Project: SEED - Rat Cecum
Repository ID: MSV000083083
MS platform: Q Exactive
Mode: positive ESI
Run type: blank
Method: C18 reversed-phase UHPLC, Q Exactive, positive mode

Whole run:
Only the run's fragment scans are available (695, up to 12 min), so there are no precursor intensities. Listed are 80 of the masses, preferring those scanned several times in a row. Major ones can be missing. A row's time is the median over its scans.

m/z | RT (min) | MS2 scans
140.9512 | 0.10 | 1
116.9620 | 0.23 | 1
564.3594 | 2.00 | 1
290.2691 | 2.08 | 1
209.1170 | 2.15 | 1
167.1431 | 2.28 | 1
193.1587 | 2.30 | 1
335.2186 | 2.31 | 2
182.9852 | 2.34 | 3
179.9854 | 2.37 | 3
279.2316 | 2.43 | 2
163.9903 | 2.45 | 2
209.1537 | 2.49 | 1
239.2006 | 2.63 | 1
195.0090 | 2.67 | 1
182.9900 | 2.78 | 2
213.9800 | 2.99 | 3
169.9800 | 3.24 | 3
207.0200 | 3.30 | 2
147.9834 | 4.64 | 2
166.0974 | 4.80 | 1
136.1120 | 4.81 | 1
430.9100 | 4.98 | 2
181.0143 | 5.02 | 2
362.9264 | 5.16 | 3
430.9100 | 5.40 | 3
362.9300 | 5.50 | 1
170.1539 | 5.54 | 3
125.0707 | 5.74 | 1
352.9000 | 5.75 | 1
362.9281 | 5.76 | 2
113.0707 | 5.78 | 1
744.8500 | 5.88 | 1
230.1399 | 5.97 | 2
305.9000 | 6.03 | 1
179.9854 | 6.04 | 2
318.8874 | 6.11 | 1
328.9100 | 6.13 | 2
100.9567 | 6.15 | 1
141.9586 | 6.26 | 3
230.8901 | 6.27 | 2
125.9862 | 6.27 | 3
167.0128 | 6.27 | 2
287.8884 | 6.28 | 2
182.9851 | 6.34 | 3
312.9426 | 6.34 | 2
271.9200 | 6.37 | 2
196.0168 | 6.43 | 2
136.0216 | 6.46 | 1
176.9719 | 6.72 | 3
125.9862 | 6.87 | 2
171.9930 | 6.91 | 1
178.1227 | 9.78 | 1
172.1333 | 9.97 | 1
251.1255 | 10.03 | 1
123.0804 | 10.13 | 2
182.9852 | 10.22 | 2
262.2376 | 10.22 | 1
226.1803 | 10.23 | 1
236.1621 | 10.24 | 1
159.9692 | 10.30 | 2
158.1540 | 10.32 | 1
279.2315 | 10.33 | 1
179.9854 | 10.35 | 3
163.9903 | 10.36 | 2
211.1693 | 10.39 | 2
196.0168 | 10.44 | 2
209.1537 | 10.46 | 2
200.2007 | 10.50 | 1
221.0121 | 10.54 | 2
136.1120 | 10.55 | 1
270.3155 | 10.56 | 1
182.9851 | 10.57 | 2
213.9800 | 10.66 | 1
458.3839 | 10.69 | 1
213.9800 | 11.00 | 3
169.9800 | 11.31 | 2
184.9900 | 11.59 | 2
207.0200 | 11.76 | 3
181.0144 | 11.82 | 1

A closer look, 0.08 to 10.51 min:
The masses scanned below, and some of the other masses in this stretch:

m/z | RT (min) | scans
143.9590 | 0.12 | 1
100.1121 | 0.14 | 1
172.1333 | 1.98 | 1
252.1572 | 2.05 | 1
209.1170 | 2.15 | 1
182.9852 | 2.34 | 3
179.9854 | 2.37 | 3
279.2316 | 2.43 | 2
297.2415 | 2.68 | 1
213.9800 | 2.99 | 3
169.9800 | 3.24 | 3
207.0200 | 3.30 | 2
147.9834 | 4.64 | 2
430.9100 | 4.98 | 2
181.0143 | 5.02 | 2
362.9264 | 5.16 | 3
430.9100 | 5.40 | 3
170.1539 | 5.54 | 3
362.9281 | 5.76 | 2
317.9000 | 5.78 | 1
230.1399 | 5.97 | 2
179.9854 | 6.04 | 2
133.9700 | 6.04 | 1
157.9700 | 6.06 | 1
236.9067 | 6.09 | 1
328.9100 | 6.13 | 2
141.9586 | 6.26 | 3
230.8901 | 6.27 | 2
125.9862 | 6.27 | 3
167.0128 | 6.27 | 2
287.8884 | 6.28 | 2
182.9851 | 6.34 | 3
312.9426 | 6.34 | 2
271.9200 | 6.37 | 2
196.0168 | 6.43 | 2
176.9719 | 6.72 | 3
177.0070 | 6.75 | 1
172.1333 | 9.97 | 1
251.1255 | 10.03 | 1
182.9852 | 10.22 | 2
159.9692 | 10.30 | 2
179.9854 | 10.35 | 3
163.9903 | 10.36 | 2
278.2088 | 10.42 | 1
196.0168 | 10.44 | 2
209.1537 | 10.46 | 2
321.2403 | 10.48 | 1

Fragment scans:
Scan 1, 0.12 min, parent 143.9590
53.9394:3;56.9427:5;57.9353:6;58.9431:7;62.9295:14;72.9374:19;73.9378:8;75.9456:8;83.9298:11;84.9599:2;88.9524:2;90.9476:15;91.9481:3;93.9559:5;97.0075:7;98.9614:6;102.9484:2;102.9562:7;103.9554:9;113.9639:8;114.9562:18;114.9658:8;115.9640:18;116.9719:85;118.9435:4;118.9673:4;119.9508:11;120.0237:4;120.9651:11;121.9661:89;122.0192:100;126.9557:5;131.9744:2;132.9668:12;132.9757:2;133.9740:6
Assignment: Likely inorganic or metal-containing ion. Confidence 0.80.

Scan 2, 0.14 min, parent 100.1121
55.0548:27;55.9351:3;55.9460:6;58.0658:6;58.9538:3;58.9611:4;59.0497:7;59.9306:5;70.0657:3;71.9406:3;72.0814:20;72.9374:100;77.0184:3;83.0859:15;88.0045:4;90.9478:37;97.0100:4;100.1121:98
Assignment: C6H14N+; most likely C6H13N as [M+H]+. No structure assigned.

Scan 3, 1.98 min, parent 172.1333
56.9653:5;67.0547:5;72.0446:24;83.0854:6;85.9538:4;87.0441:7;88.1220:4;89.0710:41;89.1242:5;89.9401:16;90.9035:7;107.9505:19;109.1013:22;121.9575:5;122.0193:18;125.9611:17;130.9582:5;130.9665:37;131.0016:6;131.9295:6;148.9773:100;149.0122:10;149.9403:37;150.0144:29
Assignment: Ion formula probably C9H18NO2+. Much of the strong signal is not assigned to this ion.

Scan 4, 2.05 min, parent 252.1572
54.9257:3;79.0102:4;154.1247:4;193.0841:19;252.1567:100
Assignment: Ion formula probably C12H23NNaO3+. Confidence 0.52.
Candidates for C12H23NO3 [M+Na]+, with the chance of each:
Icaridin, CCC(C)OC(=O)N1CCCCC1CCO 0.27
other 0.73
Fragment ions:
252.1567: precursor
193.0841: C9H14NaO3+ (C3H9N lost)

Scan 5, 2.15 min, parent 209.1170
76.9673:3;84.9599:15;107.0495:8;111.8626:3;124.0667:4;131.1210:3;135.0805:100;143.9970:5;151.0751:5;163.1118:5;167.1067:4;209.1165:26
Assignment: Ion formula C12H17O3+; adduct and structure open. This scan alone may not settle the call. Confidence 0.97.
Fragment ions:
209.1165: precursor
167.1067: C10H15O2+ (C2H2O lost)
163.1118: C11H15O+ (CH2O2 lost)
151.0751: C9H11O2+ (C3H6O lost)
135.0805: C9H11O+ (C3H6O2 lost)
107.0495: C7H7O+

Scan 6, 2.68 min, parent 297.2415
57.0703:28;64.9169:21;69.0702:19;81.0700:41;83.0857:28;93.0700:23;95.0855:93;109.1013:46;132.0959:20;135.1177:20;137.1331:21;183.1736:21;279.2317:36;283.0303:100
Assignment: Precursor loses H2O to 279.2317.

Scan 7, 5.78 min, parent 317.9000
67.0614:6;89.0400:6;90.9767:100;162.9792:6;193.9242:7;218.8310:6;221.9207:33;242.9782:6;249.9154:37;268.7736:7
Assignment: Likely inorganic or metal-containing ion. Confidence 0.80.

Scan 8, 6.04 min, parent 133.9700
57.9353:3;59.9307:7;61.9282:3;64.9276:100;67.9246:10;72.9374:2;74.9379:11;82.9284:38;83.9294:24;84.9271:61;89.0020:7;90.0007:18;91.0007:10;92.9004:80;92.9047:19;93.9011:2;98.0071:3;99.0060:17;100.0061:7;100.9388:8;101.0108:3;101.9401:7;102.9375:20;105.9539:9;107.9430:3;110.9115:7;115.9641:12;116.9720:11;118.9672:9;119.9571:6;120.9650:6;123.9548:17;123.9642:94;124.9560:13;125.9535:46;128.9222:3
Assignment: Likely inorganic or metal-containing ion. Confidence 0.80.

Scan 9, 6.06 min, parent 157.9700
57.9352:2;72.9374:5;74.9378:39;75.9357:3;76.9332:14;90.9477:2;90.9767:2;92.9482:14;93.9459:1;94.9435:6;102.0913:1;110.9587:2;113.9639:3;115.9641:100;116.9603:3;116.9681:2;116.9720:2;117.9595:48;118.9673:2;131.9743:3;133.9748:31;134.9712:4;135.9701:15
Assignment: Likely inorganic or metal-containing ion. Confidence 0.80.

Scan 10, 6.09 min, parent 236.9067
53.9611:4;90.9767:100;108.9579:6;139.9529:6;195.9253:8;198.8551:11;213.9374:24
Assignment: Likely inorganic or metal-containing ion. Confidence 0.65.

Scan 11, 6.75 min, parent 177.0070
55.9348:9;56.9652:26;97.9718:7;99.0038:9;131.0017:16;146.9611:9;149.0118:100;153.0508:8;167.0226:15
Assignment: Likely metal adduct ion. Confidence 0.58.

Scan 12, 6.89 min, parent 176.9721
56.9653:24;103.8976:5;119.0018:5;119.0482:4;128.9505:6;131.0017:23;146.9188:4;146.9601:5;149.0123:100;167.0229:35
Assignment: Likely iron adduct ion: FeC4H6N2ONa+. This scan alone may not settle the call. Confidence 0.80.

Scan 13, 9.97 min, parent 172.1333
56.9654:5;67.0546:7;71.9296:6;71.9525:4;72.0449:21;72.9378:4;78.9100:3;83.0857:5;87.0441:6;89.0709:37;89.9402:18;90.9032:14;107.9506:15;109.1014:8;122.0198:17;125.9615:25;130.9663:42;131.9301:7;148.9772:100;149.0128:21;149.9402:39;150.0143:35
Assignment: Ion formula probably C9H18NO2+. Much of the strong signal is not assigned to this ion.

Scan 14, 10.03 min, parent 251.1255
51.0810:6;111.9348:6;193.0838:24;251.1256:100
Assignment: Ion formula probably C12H20NaO4+. Confidence 0.88.
Fragment ions:
251.1256: precursor
193.0838: C9H14NaO3+ (C3H6O lost)

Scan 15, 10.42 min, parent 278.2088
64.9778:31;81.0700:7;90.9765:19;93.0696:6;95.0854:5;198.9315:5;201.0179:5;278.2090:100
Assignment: No annotation.

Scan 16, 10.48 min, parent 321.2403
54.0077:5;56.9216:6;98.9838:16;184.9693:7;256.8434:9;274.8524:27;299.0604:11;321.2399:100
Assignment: Likely siloxane background ion. This scan alone may not settle the call. Confidence 0.93.

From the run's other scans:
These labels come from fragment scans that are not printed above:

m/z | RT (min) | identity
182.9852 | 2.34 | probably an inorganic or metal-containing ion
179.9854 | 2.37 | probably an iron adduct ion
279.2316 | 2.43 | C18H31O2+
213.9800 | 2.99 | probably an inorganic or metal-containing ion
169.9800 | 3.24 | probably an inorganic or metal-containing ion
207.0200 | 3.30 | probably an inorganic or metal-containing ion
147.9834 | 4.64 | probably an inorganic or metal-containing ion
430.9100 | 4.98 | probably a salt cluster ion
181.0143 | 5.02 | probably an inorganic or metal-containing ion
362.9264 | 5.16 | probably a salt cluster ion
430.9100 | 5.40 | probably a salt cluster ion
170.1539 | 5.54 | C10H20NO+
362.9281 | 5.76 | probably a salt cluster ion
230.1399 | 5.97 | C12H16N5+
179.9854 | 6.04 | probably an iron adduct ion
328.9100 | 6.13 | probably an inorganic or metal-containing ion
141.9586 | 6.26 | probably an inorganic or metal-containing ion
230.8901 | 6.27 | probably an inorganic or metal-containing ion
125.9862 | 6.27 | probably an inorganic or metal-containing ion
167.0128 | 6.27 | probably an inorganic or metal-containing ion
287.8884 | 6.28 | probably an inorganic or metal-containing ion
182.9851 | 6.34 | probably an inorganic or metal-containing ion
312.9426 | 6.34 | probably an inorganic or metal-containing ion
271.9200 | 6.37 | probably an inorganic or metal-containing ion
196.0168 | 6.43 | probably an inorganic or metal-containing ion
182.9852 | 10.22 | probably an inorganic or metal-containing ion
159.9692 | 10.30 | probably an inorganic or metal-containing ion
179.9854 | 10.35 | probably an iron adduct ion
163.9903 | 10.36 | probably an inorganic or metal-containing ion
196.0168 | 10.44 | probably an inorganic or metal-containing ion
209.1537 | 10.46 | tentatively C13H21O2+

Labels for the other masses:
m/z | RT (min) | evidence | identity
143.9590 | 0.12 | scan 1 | probably an inorganic or metal-containing ion
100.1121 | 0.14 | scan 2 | probably C6H13N [M+H]+
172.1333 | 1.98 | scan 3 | tentatively C9H18NO2+ (the spectrum may be mixed)
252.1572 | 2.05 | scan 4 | tentatively C12H23NNaO3+
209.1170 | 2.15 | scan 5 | probably C12H17O3+
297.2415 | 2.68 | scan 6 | unknown
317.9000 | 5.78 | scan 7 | probably an inorganic or metal-containing ion
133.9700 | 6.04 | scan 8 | probably an inorganic or metal-containing ion
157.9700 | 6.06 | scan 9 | probably an inorganic or metal-containing ion
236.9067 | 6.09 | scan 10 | probably an inorganic or metal-containing ion
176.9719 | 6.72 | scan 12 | probably an iron adduct ion
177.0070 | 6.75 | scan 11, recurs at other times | probably a metal adduct ion (perhaps background, or a peak's tail)
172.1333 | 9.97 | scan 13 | tentatively C9H18NO2+ (the spectrum may be mixed)
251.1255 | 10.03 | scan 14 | tentatively C12H20NaO4+
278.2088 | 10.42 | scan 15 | unknown
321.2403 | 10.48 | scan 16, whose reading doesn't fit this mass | unknown